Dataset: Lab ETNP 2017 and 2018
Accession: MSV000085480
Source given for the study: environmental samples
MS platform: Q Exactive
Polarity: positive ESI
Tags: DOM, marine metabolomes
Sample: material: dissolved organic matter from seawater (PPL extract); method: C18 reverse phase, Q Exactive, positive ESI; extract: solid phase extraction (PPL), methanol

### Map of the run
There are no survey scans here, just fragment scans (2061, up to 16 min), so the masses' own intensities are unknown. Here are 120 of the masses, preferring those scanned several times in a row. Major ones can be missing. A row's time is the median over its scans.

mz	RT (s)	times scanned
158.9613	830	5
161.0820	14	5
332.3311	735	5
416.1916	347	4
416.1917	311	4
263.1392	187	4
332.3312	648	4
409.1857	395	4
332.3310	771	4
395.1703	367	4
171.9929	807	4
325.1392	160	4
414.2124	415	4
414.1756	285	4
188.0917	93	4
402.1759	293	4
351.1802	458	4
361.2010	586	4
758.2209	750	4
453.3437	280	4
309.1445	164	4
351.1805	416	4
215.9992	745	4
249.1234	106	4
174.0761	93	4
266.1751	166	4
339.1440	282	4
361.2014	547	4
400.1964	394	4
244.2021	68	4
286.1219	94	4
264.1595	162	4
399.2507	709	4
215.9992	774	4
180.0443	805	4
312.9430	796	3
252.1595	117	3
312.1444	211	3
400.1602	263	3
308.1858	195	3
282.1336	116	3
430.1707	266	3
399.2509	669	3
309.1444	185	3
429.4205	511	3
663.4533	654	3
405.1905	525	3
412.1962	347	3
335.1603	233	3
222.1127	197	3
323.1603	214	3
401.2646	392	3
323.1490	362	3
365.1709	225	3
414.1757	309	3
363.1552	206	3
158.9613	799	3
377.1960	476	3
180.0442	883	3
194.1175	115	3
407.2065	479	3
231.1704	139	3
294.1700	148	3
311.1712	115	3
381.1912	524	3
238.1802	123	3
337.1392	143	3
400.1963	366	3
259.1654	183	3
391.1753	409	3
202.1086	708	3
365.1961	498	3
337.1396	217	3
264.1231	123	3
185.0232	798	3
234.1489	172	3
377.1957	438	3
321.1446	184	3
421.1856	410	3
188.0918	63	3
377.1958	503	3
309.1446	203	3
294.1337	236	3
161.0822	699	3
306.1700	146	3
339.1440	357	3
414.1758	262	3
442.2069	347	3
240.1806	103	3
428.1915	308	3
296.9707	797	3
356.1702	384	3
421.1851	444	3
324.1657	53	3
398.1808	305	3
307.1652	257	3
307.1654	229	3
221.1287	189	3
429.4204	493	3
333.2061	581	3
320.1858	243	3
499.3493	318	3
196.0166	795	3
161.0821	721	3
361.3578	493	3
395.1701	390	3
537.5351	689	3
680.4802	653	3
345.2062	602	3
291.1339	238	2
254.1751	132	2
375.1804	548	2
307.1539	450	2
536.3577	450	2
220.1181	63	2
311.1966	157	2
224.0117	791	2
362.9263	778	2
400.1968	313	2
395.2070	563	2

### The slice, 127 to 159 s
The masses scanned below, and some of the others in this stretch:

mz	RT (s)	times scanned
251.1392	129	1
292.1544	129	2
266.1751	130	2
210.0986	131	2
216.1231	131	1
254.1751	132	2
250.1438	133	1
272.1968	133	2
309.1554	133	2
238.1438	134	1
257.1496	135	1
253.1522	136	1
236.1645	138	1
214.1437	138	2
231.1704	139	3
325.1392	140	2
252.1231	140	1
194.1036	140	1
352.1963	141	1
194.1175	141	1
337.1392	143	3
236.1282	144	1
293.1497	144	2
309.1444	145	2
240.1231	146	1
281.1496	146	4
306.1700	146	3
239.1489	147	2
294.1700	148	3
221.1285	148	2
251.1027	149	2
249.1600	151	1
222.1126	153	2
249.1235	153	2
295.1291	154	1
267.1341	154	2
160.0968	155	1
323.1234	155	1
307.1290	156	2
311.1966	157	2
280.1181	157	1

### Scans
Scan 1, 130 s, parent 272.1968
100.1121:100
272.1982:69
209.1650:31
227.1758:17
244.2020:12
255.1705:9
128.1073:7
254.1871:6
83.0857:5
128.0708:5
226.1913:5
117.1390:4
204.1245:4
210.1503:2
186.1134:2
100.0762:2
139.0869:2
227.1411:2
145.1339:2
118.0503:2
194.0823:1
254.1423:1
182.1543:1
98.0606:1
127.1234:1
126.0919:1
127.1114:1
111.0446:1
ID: Likely formula C13H25N3O3 ([M+H]+, ion C13H26N3O3+).
Annotated peaks: m/z 83.0857 C6H11+; m/z 100.1121 C6H14N+; m/z 128.0708 C6H10NO2+; m/z 128.1073 C7H14NO+; m/z 209.1650 C12H21N2O+; m/z 226.1913 C12H24N3O+; m/z 227.1758 C12H23N2O2+; m/z 244.2020 C12H26N3O2+; m/z 254.1871 C13H24N3O2+; m/z 255.1705 C13H23N2O3+; m/z 272.1982 C13H26N3O3+ (precursor)

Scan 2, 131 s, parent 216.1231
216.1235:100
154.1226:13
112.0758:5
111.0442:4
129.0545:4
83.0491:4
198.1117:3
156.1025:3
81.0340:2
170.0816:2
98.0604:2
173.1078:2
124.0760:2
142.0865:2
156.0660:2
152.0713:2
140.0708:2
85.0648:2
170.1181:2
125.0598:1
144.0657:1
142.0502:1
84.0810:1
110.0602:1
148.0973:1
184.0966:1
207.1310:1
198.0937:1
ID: Likely formula C10H17NO4 ([M+H]+, ion C10H18NO4+).
Annotated peaks: m/z 81.0340 C5H5O+; m/z 83.0491 C5H7O+; m/z 84.0810 C5H10N+; m/z 85.0648 C5H9O+; m/z 98.0604 C5H8NO+; m/z 110.0602 C6H8NO+; m/z 111.0442 C6H7O2+; m/z 112.0758 C6H10NO+; m/z 124.0760 C7H10NO+; m/z 125.0598 C7H9O2+; m/z 129.0545 C6H9O3+; m/z 140.0708 C7H10NO2+; m/z 142.0502 C6H8NO3+; m/z 142.0865 C7H12NO2+; m/z 144.0657 C6H10NO3+; m/z 148.0973 C6H14NO3+; m/z 152.0713 C8H10NO2+; m/z 154.1226 C9H16NO+; m/z 156.0660 C7H10NO3+; m/z 156.1025 C8H14NO2+; m/z 170.0816 C8H12NO3+; m/z 170.1181 C9H16NO2+; m/z 184.0966 C9H14NO3+; m/z 198.1117 C10H16NO3+; m/z 216.1235 C10H18NO4+ (precursor)

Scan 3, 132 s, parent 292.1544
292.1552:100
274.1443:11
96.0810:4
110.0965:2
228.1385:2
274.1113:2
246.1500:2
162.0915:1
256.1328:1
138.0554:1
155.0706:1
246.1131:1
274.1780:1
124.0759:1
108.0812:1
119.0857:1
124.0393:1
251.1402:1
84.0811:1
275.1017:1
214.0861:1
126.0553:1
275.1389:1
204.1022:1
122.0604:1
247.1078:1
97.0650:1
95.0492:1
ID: Likely formula C16H21NO4 ([M+H]+, ion C16H22NO4+).
Annotated peaks: m/z 84.0811 C5H10N+; m/z 95.0492 C6H7O+; m/z 96.0810 C6H10N+; m/z 97.0650 C6H9O+; m/z 108.0812 C7H10N+; m/z 110.0965 C7H12N+; m/z 119.0857 C9H11+; m/z 122.0604 C7H8NO+; m/z 124.0393 C6H6NO2+; m/z 124.0759 C7H10NO+; m/z 126.0553 C6H8NO2+; m/z 138.0554 C7H8NO2+; m/z 155.0706 C8H11O3+; m/z 162.0915 C10H12NO+; m/z 204.1022 C12H14NO2+; m/z 214.0861 C13H12NO2+; m/z 228.1385 C15H18NO+; m/z 246.1131 C14H16NO3+; m/z 246.1500 C15H20NO2+; m/z 256.1328 C16H18NO2+; m/z 274.1443 C16H20NO3+; m/z 292.1552 C16H22NO4+ (precursor)

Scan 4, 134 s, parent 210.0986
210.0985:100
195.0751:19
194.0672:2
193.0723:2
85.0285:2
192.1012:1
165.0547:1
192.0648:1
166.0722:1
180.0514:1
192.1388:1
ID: Tentative composition C8H12N5O2+.
Annotated peaks: m/z 85.0285 C4H5O2+; m/z 193.0723 C8H9N4O2+; m/z 194.0672 C7H8N5O2+; m/z 195.0751 C7H9N5O2+•; m/z 210.0985 C8H12N5O2+ (precursor)

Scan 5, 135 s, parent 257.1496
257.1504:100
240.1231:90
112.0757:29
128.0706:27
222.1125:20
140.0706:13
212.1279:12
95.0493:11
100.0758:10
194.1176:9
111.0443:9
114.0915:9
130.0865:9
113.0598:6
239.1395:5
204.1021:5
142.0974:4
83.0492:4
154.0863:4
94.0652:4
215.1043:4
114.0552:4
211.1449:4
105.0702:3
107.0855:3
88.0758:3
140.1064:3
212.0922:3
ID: Ion formula C12H21N2O4+; adduct and structure open.
Annotated peaks: m/z 83.0492 C5H7O+; m/z 94.0652 C6H8N+; m/z 95.0493 C6H7O+; m/z 100.0758 C5H10NO+; m/z 111.0443 C6H7O2+; m/z 112.0757 C6H10NO+; m/z 113.0598 C6H9O2+; m/z 114.0552 C5H8NO2+; m/z 114.0915 C6H12NO+; m/z 128.0706 C6H10NO2+; m/z 130.0865 C6H12NO2+; m/z 140.0706 C7H10NO2+; m/z 154.0863 C8H12NO2+; m/z 194.1176 C11H16NO2+; m/z 204.1021 C12H14NO2+; m/z 211.1449 C11H19N2O2+; m/z 212.1279 C11H18NO3+; m/z 222.1125 C12H16NO3+; m/z 239.1395 C12H19N2O3+; m/z 240.1231 C12H18NO4+; m/z 257.1504 C12H21N2O4+ (precursor)

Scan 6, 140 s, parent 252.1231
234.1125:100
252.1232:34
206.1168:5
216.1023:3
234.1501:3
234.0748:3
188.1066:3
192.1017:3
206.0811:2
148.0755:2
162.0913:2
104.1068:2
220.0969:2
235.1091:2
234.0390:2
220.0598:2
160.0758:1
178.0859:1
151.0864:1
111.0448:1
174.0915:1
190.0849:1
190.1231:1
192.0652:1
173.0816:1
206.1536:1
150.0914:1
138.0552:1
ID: Likely formula C13H17NO4 ([M+H]+, ion C13H18NO4+).
Annotated peaks: m/z 206.1168 C12H16NO2+; m/z 234.1125 C13H16NO3+; m/z 252.1232 C13H18NO4+ (precursor)

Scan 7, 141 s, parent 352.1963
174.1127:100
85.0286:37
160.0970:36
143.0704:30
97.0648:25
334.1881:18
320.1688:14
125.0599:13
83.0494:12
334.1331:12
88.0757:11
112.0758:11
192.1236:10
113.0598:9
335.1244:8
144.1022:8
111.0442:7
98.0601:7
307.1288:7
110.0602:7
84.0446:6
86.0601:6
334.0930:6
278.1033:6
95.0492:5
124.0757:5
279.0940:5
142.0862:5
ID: Tentative composition C15H30NO8+.
Annotated peaks: m/z 83.0494 C5H7O+; m/z 84.0446 C4H6NO+; m/z 85.0286 C4H5O2+; m/z 86.0601 C4H8NO+; m/z 88.0757 C4H10NO+; m/z 95.0492 C6H7O+; m/z 97.0648 C6H9O+; m/z 98.0601 C5H8NO+; m/z 110.0602 C6H8NO+; m/z 111.0442 C6H7O2+; m/z 112.0758 C6H10NO+; m/z 113.0598 C6H9O2+; m/z 124.0757 C7H10NO+; m/z 125.0599 C7H9O2+; m/z 142.0862 C7H12NO2+; m/z 143.0704 C7H11O3+; m/z 144.1022 C7H14NO2+; m/z 160.0970 C7H14NO3+; m/z 174.1127 C8H16NO3+; m/z 192.1236 C8H18NO4+

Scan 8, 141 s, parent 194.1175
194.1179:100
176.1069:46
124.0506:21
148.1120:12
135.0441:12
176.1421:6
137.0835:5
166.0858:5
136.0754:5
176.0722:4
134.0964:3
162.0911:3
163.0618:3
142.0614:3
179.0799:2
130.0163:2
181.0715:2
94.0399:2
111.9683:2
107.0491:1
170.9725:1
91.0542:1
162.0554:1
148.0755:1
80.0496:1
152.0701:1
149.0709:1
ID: Likely formula C11H15NO2 ([M+H]+, ion C11H16NO2+).
Annotated peaks: m/z 134.0964 C9H12N+; m/z 135.0441 C8H7O2+; m/z 136.0754 C8H10NO+; m/z 137.0835 C8H11NO+•; m/z 148.1120 C10H14N+; m/z 162.0911 C10H12NO+; m/z 166.0858 C9H12NO2+; m/z 176.1069 C11H14NO+; m/z 194.1179 C11H16NO2+ (precursor)

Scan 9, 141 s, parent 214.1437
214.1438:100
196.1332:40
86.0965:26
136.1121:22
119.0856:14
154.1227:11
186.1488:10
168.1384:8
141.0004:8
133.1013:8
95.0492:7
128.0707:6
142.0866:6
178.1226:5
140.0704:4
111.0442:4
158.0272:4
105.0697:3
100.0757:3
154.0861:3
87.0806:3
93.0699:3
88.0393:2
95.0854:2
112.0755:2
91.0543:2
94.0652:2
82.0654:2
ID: Ion formula C11H20NO3+; adduct and structure open.
Annotated peaks: m/z 82.0654 C5H8N+; m/z 86.0965 C5H12N+; m/z 87.0806 C5H11O+; m/z 88.0393 C3H6NO2+; m/z 91.0543 C7H7+; m/z 93.0699 C7H9+; m/z 94.0652 C6H8N+; m/z 95.0492 C6H7O+; m/z 95.0854 C7H11+; m/z 100.0757 C5H10NO+; m/z 105.0697 C8H9+; m/z 111.0442 C6H7O2+; m/z 112.0755 C6H10NO+; m/z 119.0856 C9H11+; m/z 128.0707 C6H10NO2+; m/z 133.1013 C10H13+; m/z 136.1121 C9H14N+; m/z 140.0704 C7H10NO2+; m/z 142.0866 C7H12NO2+; m/z 154.0861 C8H12NO2+; m/z 154.1227 C9H16NO+; m/z 168.1384 C10H18NO+; m/z 178.1226 C11H16NO+; m/z 186.1488 C10H20NO2+; m/z 196.1332 C11H18NO2+; m/z 214.1438 C11H20NO3+ (precursor)

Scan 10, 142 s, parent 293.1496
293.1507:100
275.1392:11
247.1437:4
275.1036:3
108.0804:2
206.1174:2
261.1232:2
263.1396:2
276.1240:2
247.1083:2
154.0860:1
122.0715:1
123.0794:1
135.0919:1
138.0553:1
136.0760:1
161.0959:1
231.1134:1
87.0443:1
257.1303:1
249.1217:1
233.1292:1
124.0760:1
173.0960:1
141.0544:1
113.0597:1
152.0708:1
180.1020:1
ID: Ion formula C15H21N2O4+; adduct and structure open.
Annotated peaks: m/z 87.0443 C4H7O2+; m/z 108.0804 C7H10N+; m/z 113.0597 C6H9O2+; m/z 124.0760 C7H10NO+; m/z 135.0919 C8H11N2+; m/z 136.0760 C8H10NO+; m/z 138.0553 C7H8NO2+; m/z 141.0544 C7H9O3+; m/z 152.0708 C8H10NO2+; m/z 154.0860 C8H12NO2+; m/z 161.0959 C11H13O+; m/z 173.0960 C12H13O+; m/z 180.1020 C10H14NO2+; m/z 206.1174 C12H16NO2+; m/z 231.1134 C13H15N2O2+; m/z 233.1292 C13H17N2O2+; m/z 247.1083 C13H15N2O3+; m/z 247.1437 C14H19N2O2+; m/z 261.1232 C14H17N2O3+; m/z 263.1396 C14H19N2O3+; m/z 275.1392 C15H19N2O3+; m/z 276.1240 C15H18NO4+; m/z 293.1507 C15H21N2O4+ (precursor)

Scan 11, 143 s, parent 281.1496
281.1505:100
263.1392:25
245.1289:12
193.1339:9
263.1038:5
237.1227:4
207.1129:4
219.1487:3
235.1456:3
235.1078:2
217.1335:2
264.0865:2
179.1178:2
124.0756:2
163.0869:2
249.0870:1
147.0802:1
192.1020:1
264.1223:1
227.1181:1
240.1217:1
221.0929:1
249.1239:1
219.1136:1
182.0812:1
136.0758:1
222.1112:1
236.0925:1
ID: Ion formula C14H21N2O4+; adduct and structure open.
Annotated peaks: m/z 124.0756 C7H10NO+; m/z 136.0758 C8H10NO+; m/z 147.0802 C10H11O+; m/z 163.0869 C9H11N2O+; m/z 179.1178 C10H15N2O+; m/z 182.0812 C9H12NO3+; m/z 192.1020 C11H14NO2+; m/z 193.1339 C11H17N2O+; m/z 207.1129 C11H15N2O2+; m/z 217.1335 C13H17N2O+; m/z 219.1136 C12H15N2O2+; m/z 219.1487 C13H19N2O+; m/z 221.0929 C11H13N2O3+; m/z 227.1181 C14H15N2O+; m/z 235.1078 C12H15N2O3+; m/z 236.0925 C12H14NO4+; m/z 237.1227 C12H17N2O3+; m/z 245.1289 C14H17N2O2+; m/z 249.1239 C13H17N2O3+; m/z 263.1392 C14H19N2O3+; m/z 264.1223 C14H18NO4+; m/z 281.1505 C14H21N2O4+ (precursor)

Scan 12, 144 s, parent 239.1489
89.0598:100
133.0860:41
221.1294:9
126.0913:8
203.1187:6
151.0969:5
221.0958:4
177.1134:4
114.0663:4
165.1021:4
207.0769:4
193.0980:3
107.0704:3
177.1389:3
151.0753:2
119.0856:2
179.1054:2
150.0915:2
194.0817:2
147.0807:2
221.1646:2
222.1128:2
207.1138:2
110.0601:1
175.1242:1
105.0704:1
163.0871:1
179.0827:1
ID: Likely formula C10H22O6 ([M+H]+, ion C10H23O6+). Class: Organooxygen compounds.
Annotated peaks: m/z 89.0598 C4H9O2+; m/z 133.0860 C6H13O3+; m/z 151.0969 C6H15O4+

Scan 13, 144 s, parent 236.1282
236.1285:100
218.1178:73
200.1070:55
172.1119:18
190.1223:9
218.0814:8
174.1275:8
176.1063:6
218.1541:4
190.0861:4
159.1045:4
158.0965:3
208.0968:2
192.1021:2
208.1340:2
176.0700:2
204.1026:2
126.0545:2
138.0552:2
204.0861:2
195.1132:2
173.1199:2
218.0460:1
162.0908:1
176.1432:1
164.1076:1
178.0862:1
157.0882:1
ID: Likely formula C13H17NO3 ([M+H]+, ion C13H18NO3+).
Annotated peaks: m/z 172.1119 C12H14N+; m/z 174.1275 C12H16N+; m/z 176.1063 C11H14NO+; m/z 190.0861 C11H12NO2+; m/z 190.1223 C12H16NO+; m/z 200.1070 C13H14NO+; m/z 218.1178 C13H16NO2+; m/z 236.1285 C13H18NO3+ (precursor)
Candidates for C13H17NO3 [M+H]+, with the chance of each: Virosine B, O=C1C=C2CC3C(O)CC2(O1)C1CCCCN31: 8%; O=C1C=C2CC(O)C3CC2(O1)C1CCCCN31: 4%; not listed: 88%

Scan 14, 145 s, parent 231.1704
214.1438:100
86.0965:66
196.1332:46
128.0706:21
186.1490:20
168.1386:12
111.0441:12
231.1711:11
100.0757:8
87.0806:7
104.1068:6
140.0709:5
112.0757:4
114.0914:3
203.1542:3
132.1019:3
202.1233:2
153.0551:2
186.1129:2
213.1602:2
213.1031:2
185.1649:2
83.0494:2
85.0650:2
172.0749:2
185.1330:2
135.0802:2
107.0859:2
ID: Likely formula C11H22N2O3 ([M+H]+, ion C11H23N2O3+). Class: Fatty Acyls.
Annotated peaks: m/z 86.0965 C5H12N+; m/z 87.0806 C5H11O+; m/z 100.0757 C5H10NO+; m/z 104.1068 C5H14NO+; m/z 111.0441 C6H7O2+; m/z 112.0757 C6H10NO+; m/z 128.0706 C6H10NO2+; m/z 168.1386 C10H18NO+; m/z 186.1490 C10H20NO2+; m/z 196.1332 C11H18NO2+; m/z 214.1438 C11H20NO3+; m/z 231.1711 C11H23N2O3+ (precursor)
Candidates for C11H22N2O3 [M+H]+, with the chance of each: NC(=O)CCCCC(=O)NCCCCCO (in silico): 14%; not listed: 86%

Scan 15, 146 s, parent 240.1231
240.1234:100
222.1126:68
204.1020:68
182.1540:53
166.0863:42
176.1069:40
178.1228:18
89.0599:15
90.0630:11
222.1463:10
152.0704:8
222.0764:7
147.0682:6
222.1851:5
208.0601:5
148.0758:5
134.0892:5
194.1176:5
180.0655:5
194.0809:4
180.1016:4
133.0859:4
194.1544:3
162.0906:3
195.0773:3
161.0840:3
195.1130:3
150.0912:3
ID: Likely formula C12H17NO4 ([M+H]+, ion C12H18NO4+).
Annotated peaks: m/z 89.0599 C4H9O2+; m/z 133.0859 C6H13O3+; m/z 148.0758 C9H10NO+; m/z 152.0704 C8H10NO2+; m/z 162.0906 C10H12NO+; m/z 166.0863 C9H12NO2+; m/z 176.1069 C11H14NO+; m/z 178.1228 C11H16NO+; m/z 180.0655 C9H10NO3+; m/z 180.1016 C10H14NO2+; m/z 194.0809 C10H12NO3+; m/z 194.1176 C11H16NO2+; m/z 204.1020 C12H14NO2+; m/z 222.1126 C12H16NO3+; m/z 240.1234 C12H18NO4+ (precursor)

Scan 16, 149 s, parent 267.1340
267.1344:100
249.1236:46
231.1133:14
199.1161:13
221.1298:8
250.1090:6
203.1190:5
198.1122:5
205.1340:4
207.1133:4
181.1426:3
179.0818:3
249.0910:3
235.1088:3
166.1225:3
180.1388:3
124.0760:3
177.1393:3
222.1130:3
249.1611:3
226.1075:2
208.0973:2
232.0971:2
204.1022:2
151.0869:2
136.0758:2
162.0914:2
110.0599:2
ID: Likely formula C13H18N2O4 ([M+H]+, ion C13H19N2O4+).
Annotated peaks: m/z 124.0760 C7H10NO+; m/z 136.0758 C8H10NO+; m/z 151.0869 C8H11N2O+; m/z 162.0914 C10H12NO+; m/z 166.1225 C10H16NO+; m/z 177.1393 C11H17N2+; m/z 179.0818 C9H11N2O2+; m/z 180.1388 C11H18NO+; m/z 198.1122 C10H16NO3+; m/z 204.1022 C12H14NO2+; m/z 205.1340 C12H17N2O+; m/z 207.1133 C11H15N2O2+; m/z 208.0973 C11H14NO3+; m/z 222.1130 C12H16NO3+; m/z 226.1075 C11H16NO4+; m/z 231.1133 C13H15N2O2+; m/z 232.0971 C13H14NO3+; m/z 235.1088 C12H15N2O3+; m/z 249.1236 C13H17N2O3+; m/z 267.1344 C13H19N2O4+ (precursor)

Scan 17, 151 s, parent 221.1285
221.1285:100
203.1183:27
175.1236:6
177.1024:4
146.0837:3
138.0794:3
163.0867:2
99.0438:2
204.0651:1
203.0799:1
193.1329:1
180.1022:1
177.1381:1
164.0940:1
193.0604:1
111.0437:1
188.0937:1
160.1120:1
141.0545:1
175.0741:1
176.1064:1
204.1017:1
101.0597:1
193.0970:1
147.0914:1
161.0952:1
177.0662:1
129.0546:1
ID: Ion formula C12H17N2O2+; adduct and structure open.
Annotated peaks: m/z 99.0438 C5H7O2+; m/z 111.0437 C6H7O2+; m/z 163.0867 C9H11N2O+; m/z 175.1236 C11H15N2+; m/z 177.1024 C10H13N2O+; m/z 177.1381 C11H17N2+; m/z 180.1022 C10H14NO2+; m/z 193.1329 C11H17N2O+; m/z 203.1183 C12H15N2O+; m/z 221.1285 C12H17N2O2+ (precursor)

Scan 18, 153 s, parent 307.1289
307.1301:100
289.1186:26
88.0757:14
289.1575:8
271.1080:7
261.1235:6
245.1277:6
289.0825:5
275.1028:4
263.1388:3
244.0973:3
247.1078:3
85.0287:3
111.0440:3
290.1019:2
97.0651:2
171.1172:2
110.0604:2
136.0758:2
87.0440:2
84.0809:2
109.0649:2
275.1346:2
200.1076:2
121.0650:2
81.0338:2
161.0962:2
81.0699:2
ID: Ion formula C15H19N2O5+; adduct and structure open.
Annotated peaks: m/z 81.0338 C5H5O+; m/z 81.0699 C6H9+; m/z 84.0809 C5H10N+; m/z 85.0287 C4H5O2+; m/z 87.0440 C4H7O2+; m/z 88.0757 C4H10NO+; m/z 97.0651 C6H9O+; m/z 109.0649 C7H9O+; m/z 110.0604 C6H8NO+; m/z 111.0440 C6H7O2+; m/z 121.0650 C8H9O+; m/z 136.0758 C8H10NO+; m/z 161.0962 C11H13O+; m/z 171.1172 C13H15+; m/z 200.1076 C13H14NO+; m/z 244.0973 C14H14NO3+; m/z 245.1277 C14H17N2O2+; m/z 247.1078 C13H15N2O3+; m/z 261.1235 C14H17N2O3+; m/z 263.1388 C14H19N2O3+; m/z 271.1080 C15H15N2O3+; m/z 275.1028 C14H15N2O4+; m/z 289.1186 C15H17N2O4+; m/z 290.1019 C15H16NO5+; m/z 307.1301 C15H19N2O5+ (precursor)

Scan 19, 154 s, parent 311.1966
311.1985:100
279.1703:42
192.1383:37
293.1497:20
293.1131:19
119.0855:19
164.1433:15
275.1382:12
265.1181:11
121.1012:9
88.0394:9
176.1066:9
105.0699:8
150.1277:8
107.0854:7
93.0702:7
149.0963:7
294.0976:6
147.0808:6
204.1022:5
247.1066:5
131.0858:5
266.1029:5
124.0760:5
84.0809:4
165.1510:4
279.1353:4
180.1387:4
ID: Precursor loses CH4O to 279.1703. Fragments with one fitting formula: 164.1433 C11H18N+, 150.1277 C10H16N+, 149.0963 C10H13O+, 131.0858 C10H11+, 124.0760 C7H10NO+, 121.1012 C9H13+, 119.0855 C9H11+, 107.0854 C8H11+, 105.0699 C8H9+, 93.0702 C7H9+, 88.0394 C3H6NO2+, 84.0809 C5H10N+.

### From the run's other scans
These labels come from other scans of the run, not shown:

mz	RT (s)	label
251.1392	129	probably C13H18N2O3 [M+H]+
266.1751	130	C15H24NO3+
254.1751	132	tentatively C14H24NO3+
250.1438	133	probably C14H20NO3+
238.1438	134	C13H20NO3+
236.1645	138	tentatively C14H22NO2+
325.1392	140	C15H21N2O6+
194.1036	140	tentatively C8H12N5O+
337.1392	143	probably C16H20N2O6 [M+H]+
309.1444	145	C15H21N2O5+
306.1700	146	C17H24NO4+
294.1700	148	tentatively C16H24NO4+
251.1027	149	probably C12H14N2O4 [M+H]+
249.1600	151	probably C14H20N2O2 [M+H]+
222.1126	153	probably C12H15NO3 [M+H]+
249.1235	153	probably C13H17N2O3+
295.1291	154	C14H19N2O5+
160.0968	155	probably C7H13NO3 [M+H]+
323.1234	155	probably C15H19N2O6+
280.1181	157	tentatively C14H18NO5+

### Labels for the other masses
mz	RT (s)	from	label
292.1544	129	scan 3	probably C16H21NO4 [M+H]+
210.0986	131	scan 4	tentatively C8H12N5O2+
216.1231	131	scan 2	probably C10H17NO4 [M+H]+
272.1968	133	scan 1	probably C13H25N3O3 [M+H]+
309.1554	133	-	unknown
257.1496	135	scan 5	C12H21N2O4+
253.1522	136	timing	probably [M+Na]+ of the molecule that gives 231.1704 (C11H22N2O3)
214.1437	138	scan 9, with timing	probably [M+H-NH3]+ of the molecule that gives 231.1704 (C11H22N2O3)
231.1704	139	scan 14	probably C11H22N2O3 [M+H]+
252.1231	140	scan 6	probably C13H17NO4 [M+H]+
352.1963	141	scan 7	tentatively C15H30NO8+
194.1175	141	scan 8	probably C11H15NO2 [M+H]+
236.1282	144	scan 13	probably C13H17NO3 [M+H]+
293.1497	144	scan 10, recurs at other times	C15H21N2O4+ (perhaps background, or a peak's tail)
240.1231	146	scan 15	probably C12H17NO4 [M+H]+
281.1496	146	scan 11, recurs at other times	C14H21N2O4+ (perhaps background, or a peak's tail)
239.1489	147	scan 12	probably C10H22O6 [M+H]+
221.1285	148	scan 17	C12H17N2O2+
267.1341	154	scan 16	probably C13H18N2O4 [M+H]+
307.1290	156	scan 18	C15H19N2O5+
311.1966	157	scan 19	unknown

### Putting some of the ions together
- At 139 s, 3 masses probably come from one molecule, C11H22N2O3: 231.1704 [M+H]+, 253.1522 [M+Na]+ and 214.1437 [M+H-NH3]+.